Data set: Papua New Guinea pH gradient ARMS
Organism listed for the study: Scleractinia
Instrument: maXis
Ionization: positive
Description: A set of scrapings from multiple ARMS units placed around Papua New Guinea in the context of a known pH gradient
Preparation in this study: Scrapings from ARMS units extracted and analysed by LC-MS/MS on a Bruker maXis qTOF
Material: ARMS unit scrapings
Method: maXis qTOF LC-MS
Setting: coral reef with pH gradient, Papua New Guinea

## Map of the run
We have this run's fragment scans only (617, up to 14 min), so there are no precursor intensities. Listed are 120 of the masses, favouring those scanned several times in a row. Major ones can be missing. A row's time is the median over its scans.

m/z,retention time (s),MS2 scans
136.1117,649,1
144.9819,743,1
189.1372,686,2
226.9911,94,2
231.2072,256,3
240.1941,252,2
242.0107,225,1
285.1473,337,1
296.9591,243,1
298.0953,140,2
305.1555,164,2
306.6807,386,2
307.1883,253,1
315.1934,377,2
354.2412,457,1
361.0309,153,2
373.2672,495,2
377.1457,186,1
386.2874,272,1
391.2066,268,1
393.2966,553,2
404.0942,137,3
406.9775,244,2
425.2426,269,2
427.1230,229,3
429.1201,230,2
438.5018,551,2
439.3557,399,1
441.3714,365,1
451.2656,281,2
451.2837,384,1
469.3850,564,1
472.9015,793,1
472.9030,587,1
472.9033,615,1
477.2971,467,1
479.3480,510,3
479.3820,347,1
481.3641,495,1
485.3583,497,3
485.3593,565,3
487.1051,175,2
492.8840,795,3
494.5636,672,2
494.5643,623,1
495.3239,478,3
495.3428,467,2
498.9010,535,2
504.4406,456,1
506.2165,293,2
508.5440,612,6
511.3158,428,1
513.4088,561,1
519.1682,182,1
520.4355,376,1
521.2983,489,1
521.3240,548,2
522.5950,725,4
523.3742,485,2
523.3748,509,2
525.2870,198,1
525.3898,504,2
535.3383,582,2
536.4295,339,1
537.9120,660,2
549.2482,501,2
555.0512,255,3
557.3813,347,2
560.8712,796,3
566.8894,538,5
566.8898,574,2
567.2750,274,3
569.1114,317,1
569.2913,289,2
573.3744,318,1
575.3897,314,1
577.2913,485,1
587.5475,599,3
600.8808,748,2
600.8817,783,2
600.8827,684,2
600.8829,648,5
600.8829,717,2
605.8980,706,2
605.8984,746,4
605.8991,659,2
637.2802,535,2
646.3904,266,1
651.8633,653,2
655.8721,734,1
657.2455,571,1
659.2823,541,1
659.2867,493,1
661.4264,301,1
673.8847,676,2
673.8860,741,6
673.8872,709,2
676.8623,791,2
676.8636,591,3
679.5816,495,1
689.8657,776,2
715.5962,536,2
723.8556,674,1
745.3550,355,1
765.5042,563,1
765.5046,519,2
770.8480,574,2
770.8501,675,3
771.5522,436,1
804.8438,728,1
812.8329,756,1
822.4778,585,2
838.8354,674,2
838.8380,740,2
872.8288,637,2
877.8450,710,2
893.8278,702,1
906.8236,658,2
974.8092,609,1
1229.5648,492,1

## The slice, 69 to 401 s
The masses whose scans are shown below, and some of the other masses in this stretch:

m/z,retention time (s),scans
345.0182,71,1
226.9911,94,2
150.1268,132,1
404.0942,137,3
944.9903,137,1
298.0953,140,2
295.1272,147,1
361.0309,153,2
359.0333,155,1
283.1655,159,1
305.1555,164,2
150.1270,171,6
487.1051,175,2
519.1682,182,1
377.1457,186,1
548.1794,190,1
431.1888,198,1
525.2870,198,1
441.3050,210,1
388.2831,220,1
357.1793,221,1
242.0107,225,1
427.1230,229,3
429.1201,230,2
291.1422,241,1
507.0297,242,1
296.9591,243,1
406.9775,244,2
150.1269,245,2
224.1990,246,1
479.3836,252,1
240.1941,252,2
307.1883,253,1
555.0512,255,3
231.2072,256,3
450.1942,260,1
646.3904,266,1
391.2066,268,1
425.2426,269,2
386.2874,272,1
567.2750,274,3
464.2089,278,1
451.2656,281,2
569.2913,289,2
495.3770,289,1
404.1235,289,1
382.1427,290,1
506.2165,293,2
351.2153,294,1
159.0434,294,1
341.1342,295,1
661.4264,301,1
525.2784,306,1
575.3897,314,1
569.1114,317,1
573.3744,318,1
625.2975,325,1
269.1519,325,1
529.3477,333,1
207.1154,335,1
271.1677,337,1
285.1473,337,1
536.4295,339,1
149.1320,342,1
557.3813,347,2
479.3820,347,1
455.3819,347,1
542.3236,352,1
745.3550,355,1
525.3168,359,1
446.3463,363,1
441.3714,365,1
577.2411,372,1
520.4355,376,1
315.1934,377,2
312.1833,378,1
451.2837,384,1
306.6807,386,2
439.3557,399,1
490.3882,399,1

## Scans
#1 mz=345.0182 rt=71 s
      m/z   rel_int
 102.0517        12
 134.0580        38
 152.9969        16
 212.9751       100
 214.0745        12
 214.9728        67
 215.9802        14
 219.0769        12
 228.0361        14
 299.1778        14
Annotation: Ion formula probably C11H14BrN4O4+.

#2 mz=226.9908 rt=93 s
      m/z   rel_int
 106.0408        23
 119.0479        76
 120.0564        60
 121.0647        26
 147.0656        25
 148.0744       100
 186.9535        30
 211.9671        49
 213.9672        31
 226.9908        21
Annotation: Ion formula probably C7H8BrN4+. A better scan would help confirm this. (p = 0.55).
Fragment ions:
- 226.9908: C7H8BrN4+ precursor
- 147.0656: C7H7N4+ (loss of HBr)
- 120.0564: C6H6N3+
- 106.0408: C5H4N3+

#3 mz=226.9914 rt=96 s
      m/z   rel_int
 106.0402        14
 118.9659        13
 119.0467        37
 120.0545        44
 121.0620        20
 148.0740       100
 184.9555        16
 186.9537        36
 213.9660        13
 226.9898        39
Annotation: Ion formula probably C7H8BrN4+. (p = 0.54).
Fragment ions:
- 226.9898: C7H8BrN4+ precursor
- 120.0545: C6H6N3+
- 106.0402: C5H4N3+

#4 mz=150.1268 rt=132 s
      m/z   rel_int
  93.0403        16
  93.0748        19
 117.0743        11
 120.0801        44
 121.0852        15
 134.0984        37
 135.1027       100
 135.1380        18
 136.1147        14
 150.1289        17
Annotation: Ion formula probably C10H16N+. A better scan would help confirm this. (p = 0.74).
Fragment ions:
- 150.1289: C10H16N+ precursor
- 120.0801: C8H10N+ (loss of C2H6)

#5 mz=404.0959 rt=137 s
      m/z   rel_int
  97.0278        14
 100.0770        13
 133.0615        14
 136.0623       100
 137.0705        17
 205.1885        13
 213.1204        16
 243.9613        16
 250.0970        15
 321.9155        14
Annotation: Ion formula probably C13H19N5O8P+. (p = 0.53).
Fragment ions:
- 100.0770: C5H10NO+
- 97.0278: C5H5O2+

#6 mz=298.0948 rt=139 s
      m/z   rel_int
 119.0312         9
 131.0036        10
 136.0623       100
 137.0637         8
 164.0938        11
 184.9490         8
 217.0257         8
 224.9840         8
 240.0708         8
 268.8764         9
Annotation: Ion formula probably C11H16N5O3S+. A better scan would help confirm this. (p = 0.59).
Fragment ions:
- 136.0623: C5H6N5+

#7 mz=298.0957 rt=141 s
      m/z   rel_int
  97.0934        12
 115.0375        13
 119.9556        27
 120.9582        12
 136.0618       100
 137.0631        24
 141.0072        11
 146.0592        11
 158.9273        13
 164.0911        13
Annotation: Ion formula probably C11H16N5O3S+. (p = 0.66).
Structure candidates for C11H15N5O3S [M+H]+, most likely first:
- 5'-methylthioadenosine, CSCC1OC(n2cnc3c(N)ncnc32)C(O)C1O 0.09
- CSC1C(O)C(CO)OC1n1cnc2c(N)ncnc21 0.05
- not listed 0.86
Fragment ions:
- 164.0911: C7H10N5+
- 146.0592: C9H8NO+
- 136.0618: C5H6N5+
- 115.0375: C5H7O3+

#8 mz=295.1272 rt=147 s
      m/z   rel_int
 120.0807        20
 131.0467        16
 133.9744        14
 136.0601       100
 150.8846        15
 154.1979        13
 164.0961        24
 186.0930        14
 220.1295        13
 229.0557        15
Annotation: Ion formula probably C14H19N2O5+. A better scan would help confirm this. Some main peaks are unassigned, so the spectrum may be mixed.

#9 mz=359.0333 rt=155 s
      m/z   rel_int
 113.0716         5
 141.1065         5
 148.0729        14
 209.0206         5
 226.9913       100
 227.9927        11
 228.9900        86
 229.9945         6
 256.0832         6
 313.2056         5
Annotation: Ion formula probably C12H16BrN4O4+. A better scan would help confirm this. (p = 0.70).
Structure candidates for C12H15BrN4O4 [M+H]+, most likely first:
- CNc1ncnc2c1c(Br)cn2C1OC(CO)C(O)C1O 0.25
- not listed 0.75
Fragment ions:
- 226.9913: C7H8BrN4+
- 113.0716: C5H9N2O+

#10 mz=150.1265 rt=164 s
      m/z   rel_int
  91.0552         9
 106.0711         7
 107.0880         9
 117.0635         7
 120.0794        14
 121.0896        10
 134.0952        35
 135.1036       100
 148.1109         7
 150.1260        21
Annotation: The ion is C10H16N+. A better scan would help confirm this. (p = 0.92).
Fragment ions:
- 150.1260: C10H16N+ precursor
- 134.0952: C9H12N+ (loss of CH4)
- 120.0794: C8H10N+ (loss of C2H6)
- 91.0552: C7H7+ (loss of C3H9N)

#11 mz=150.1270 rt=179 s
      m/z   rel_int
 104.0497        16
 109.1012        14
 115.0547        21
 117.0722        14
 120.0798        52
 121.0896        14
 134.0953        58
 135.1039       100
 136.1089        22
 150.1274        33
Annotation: The ion is C10H16N+. (p = 0.92). Class: Pyridines and derivatives. A better scan would help confirm this.
Fragment ions:
- 150.1274: C10H16N+ precursor
- 134.0953: C9H12N+ (loss of CH4)
- 120.0798: C8H10N+ (loss of C2H6)
- 109.1012: C8H13+ (loss of C2H3N)

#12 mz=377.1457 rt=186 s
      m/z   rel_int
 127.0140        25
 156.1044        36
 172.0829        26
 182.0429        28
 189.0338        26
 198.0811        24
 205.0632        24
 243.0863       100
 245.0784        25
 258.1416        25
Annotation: Tentatively Riboflavin, Cc1cc2nc3c(=O)[nH]c(=O)nc-3n(CC(O)C(O)C(O)CO)c2cc1C (C17H20N4O6, [M+H]+). (p = 0.57).
Structure candidates for C17H20N4O6 [M+H]+, most likely first:
- Riboflavin, Cc1cc2nc3c(=O)[nH]c(=O)nc-3n(CC(O)C(O)C(O)CO)c2cc1C 0.57
- Cc1ccc2c(nc3c(=O)[nH]c(=O)nc-3n2CC(O)C(O)C(O)CO)c1C 0.08
- not listed 0.35
Fragment ions:
- 205.0632: C15H9O+
- 127.0140: C4H3N2O3+

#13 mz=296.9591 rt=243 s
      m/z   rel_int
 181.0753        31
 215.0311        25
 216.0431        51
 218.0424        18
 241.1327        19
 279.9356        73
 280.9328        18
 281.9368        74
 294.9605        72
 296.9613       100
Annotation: Likely inorganic or metal-containing ion. A better scan would help confirm this. (p = 0.69)

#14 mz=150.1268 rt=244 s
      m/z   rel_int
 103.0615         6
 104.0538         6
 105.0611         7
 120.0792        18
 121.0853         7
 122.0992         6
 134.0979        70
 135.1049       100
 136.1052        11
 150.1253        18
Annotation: Ion formula probably C10H16N+. A better scan would help confirm this. (p = 0.82).
Fragment ions:
- 134.0979: C9H12N+ (loss of CH4)
- 120.0792: C8H10N+ (loss of C2H6)

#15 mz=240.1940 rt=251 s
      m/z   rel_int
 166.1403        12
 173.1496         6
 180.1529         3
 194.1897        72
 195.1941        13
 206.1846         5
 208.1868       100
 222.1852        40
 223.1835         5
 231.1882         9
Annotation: Ion formula probably C14H26NO2+. Some main peaks are unassigned, so the spectrum may be mixed.

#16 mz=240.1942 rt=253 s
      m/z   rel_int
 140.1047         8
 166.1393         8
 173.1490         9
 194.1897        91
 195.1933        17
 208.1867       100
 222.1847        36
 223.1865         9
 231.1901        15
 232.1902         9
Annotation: Ion formula probably C14H26NO2+. Some main peaks are unassigned, so the spectrum may be mixed.

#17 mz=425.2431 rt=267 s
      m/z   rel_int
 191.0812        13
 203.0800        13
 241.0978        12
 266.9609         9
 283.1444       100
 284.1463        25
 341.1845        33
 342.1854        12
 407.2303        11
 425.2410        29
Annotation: C25H33N2O4+; most likely C25H32N2O4 as [M+H]+. No structure assigned. A better scan would help confirm this. (p = 0.83).
Fragment ions:
- 407.2303: C25H31N2O3+ (loss of H2O)
- 341.1845: C20H25N2O3+ (loss of C5H8O)
- 241.0978: C14H13N2O2+
- 203.0800: C11H11N2O2+
- 191.0812: C10H11N2O2+

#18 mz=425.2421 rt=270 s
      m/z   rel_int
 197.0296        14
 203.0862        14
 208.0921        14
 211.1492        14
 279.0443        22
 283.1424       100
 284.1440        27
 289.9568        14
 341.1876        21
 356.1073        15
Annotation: Ion formula probably C25H33N2O4+. A better scan would help confirm this. (p = 0.53).
Fragment ions:
- 283.1424: C17H19N2O2+
- 211.1492: C16H19+
- 203.0862: C16H11+

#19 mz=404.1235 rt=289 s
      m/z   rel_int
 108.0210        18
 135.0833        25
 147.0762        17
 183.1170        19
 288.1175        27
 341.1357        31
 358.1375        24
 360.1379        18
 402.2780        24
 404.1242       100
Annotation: Tentatively CCCC(NC(=O)C1(C)CSC(C(C)=NO)=N1)c1cc(OC)cc(=O)o1 (C17H23N3O5S, [M+Na]+). Another ion of the same compound would help confirm this. (p = 0.67).
Fragment ions:
- 404.1242: C17H23N3NaO5S+ precursor
- 360.1379: C16H23N3NaO3S+ (loss of CO2)
- 358.1375: C16H21N3NaO5+ (loss of CH2S)
- 135.0833: C6H15OS+

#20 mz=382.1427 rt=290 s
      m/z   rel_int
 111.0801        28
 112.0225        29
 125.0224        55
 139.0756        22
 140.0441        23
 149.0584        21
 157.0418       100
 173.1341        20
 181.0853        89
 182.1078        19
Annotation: Elutes with scan 19, and the two masses fit one molecule, C17H23N3O5S, as [M+Na]+ there and [M+H]+ here. Likely CCCC(NC(=O)C1(C)CSC(C(C)=NO)=N1)c1cc(OC)cc(=O)o1 (C17H23N3O5S, [M+H]+). (p = 0.73).
Structure candidates for C17H23N3O5S [M+H]+, most likely first:
- CCCC(NC(=O)C1(C)CSC(C(C)=NO)=N1)c1cc(OC)cc(=O)o1 0.73
- not listed 0.27
Fragment ions:
- 181.0853: C10H13O3+ (piece *C(CCC)c1cc(OC)cc(=O)o1)
- 157.0418: C6H9N2OS+ (piece *C1(C)CSC(C(C)=NO)=N1)
- 149.0584: C9H9O2+
- 140.0441: C5H6N3O2+
- 139.0756: C8H11O2+
- 125.0224: C6H5O3+ (piece *c1cc(OC)cc(=O)o1)
- 111.0801: C7H11O+

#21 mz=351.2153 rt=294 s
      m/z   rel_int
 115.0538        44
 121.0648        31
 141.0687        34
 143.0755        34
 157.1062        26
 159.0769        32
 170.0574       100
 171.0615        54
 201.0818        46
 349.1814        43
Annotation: Ion formula probably C20H31O5+. Some main peaks are unassigned, so the spectrum may be mixed.

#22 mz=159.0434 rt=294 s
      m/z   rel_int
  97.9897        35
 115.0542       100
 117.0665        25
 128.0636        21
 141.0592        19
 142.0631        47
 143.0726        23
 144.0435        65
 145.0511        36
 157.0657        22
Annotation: Ion formula probably C10H7O2+. Some main peaks are unassigned, so the spectrum may be mixed.

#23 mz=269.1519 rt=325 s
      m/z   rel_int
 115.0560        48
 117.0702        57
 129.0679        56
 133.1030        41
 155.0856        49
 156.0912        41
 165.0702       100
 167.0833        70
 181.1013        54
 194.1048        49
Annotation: Ion formula probably C18H21O2+. A better scan would help confirm this. (p = 0.62).
Fragment ions:
- 181.1013: C14H13+ (loss of C4H8O2)
- 167.0833: C13H11+
- 165.0702: C13H9+
- 155.0856: C12H11+
- 129.0679: C10H9+
- 117.0702: C9H9+

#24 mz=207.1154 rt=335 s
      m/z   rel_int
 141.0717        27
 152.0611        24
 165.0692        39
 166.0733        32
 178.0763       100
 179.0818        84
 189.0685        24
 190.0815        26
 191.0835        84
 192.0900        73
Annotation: Ion formula probably C16H15+. Some main peaks are unassigned, so the spectrum may be mixed.

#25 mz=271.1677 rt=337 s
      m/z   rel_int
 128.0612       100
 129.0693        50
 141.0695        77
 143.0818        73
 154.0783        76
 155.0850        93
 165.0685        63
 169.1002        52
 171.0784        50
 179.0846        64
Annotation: C18H23O2+; most likely C18H22O2 as [M+H]+. No structure assigned. (p = 0.81).
Structure candidates for C18H22O2 [M+H]+, most likely first:
- Trenbolone, CC12C=CC3=C(CC=C4CC(=O)CCC43)C1CCC2O 0.47
- not listed 0.53
Fragment ions:
- 171.0784: C12H11O+
- 169.1002: C13H13+
- 155.0850: C12H11+
- 141.0695: C11H9+
- 129.0693: C10H9+

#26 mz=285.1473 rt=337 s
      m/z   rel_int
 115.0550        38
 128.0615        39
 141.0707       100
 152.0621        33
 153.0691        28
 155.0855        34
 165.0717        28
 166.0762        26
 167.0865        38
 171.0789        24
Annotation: Ion formula probably C18H21O3+. (p = 0.57).
Fragment ions:
- 171.0789: C12H11O+
- 167.0865: C13H11+
- 155.0855: C12H11+
- 153.0691: C12H9+
- 141.0707: C11H9+
- 115.0550: C9H7+

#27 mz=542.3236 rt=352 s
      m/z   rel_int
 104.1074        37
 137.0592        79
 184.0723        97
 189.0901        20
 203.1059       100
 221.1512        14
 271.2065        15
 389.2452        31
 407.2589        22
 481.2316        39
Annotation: Tentatively the lipid LPC 20:5 (C28H48NO7P, [M+H]+). (p = 0.57).
Fragment ions:
- 271.2065: C19H27O+
- 221.1512: C14H21O2+
- 203.1059: C13H15O2+
- 189.0901: C12H13O2+
- 184.0723: C5H15NO4P+
- 137.0592: C8H9O2+
- 104.1074: C5H14NO+

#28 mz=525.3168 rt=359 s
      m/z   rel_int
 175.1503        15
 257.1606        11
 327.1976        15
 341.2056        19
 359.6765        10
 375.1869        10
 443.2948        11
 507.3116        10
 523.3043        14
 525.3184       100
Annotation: Ion formula probably C30H46NaO6+. A better scan would help confirm this.

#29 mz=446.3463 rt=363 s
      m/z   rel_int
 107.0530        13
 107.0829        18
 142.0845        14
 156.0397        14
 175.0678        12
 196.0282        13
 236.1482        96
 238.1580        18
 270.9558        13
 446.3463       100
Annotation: Ion formula probably C24H48NO6+. A better scan would help confirm this.

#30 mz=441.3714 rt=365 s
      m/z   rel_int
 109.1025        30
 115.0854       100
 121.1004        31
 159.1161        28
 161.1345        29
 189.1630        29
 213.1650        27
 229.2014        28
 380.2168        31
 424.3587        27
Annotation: Ion formula probably C30H49O2+. Some main peaks are unassigned, so the spectrum may be mixed.

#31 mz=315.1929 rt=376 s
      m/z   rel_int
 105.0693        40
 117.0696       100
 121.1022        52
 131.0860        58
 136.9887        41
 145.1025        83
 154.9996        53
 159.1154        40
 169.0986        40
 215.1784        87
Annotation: Ion formula probably C20H27O3+. (p = 0.57).
Fragment ions:
- 215.1784: C16H23+
- 159.1154: C12H15+
- 145.1025: C11H13+
- 131.0860: C10H11+
- 121.1022: C9H13+
- 117.0696: C9H9+
- 105.0693: C8H9+

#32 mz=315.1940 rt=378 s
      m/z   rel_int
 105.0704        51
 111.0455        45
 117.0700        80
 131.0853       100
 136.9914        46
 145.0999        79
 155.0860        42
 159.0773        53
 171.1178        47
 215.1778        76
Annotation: C20H27O3+; most likely C20H26O3 as [M+H]+. No structure assigned. (p = 0.75).
Fragment ions:
- 215.1778: C16H23+
- 171.1178: C13H15+
- 155.0860: C12H11+
- 145.0999: C11H13+
- 131.0853: C10H11+
- 117.0700: C9H9+
- 111.0455: C6H7O2+
- 105.0704: C8H9+

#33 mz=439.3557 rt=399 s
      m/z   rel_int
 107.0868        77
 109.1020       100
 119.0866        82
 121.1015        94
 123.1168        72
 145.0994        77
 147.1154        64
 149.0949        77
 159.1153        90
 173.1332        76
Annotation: The ion is C30H47O2+. (p = 1.00).
Fragment ions:
- 173.1332: C13H17+
- 159.1153: C12H15+
- 149.0949: C10H13O+
- 147.1154: C11H15+
- 145.0994: C11H13+
- 123.1168: C9H15+
- 121.1015: C9H13+
- 119.0866: C9H11+
- 109.1020: C8H13+
- 107.0868: C8H11+

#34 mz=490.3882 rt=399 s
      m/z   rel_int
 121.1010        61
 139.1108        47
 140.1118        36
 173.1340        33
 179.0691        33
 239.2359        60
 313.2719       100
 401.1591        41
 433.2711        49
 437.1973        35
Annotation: Ion formula probably C30H52NO4+. Some main peaks are unassigned, so the spectrum may be mixed.

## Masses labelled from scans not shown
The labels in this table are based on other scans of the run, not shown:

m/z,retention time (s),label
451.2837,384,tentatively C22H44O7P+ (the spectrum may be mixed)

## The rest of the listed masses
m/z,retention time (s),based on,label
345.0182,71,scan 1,tentatively C11H14BrN4O4+
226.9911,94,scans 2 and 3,tentatively C7H8BrN4+
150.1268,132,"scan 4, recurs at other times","tentatively C10H16N+ (perhaps background, or a peak's tail)"
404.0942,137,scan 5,tentatively C13H19N5O8P+
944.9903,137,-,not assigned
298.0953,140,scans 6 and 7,tentatively C11H16N5O3S+
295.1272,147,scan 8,tentatively C14H19N2O5+ (the spectrum may be mixed)
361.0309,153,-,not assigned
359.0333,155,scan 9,tentatively C12H16BrN4O4+
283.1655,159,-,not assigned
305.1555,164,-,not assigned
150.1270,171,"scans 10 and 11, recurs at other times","probably C10H16N+ (perhaps background, or a peak's tail)"
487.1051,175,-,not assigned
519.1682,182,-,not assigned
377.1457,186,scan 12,"tentatively Riboflavin, C17H20N4O6 [M+H]+"
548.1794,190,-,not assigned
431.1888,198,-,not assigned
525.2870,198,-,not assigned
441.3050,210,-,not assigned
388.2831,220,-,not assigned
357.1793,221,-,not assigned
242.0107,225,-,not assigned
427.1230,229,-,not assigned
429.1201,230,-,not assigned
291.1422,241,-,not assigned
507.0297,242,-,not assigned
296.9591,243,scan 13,probably an inorganic or metal-containing ion
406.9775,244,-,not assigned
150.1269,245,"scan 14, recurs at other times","tentatively C10H16N+ (perhaps background, or a peak's tail)"
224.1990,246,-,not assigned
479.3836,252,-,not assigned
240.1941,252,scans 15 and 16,tentatively C14H26NO2+ (the spectrum may be mixed)
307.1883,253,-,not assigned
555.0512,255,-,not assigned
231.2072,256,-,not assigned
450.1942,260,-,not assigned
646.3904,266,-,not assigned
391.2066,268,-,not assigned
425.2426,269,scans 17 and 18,probably C25H32N2O4 [M+H]+
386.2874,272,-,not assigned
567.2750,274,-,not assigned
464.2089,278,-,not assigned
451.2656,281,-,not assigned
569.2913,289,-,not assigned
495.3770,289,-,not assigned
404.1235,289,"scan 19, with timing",probably [M+Na]+ of the molecule that gives 382.1427 (C17H23N3O5S)
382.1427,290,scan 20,"likely CCCC(NC(=O)C1(C)CSC(C(C)=NO)=N1)c1cc(OC)cc(=O)o1, C17H23N3O5S [M+H]+"
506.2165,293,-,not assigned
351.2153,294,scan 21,tentatively C20H31O5+ (the spectrum may be mixed)
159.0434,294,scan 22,tentatively C10H7O2+ (the spectrum may be mixed)
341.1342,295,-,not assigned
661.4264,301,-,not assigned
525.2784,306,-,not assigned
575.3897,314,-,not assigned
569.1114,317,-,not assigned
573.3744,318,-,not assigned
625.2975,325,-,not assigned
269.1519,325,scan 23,tentatively C18H21O2+
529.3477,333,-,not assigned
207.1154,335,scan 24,tentatively C16H15+ (the spectrum may be mixed)
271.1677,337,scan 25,probably C18H22O2 [M+H]+
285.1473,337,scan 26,tentatively C18H21O3+
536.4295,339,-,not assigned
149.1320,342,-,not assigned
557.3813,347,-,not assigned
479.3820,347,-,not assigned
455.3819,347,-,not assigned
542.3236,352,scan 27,"tentatively LPC 20:5, C28H48NO7P [M+H]+"
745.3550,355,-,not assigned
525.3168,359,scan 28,tentatively C30H46NaO6+
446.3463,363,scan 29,tentatively C24H48NO6+
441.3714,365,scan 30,tentatively C30H49O2+ (the spectrum may be mixed)
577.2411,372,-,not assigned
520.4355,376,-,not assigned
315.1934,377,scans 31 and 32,probably C20H26O3 [M+H]+
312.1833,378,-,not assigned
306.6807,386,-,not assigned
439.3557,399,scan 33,C30H47O2+
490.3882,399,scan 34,tentatively C30H52NO4+ (the spectrum may be mixed)

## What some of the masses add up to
- At 290 s, 2 masses probably come from one molecule, likely CCCC(NC(=O)C1(C)CSC(C(C)=NO)=N1)c1cc(OC)cc(=O)o1 (C17H23N3O5S): 382.1427 [M+H]+ and 404.1235 [M+Na]+.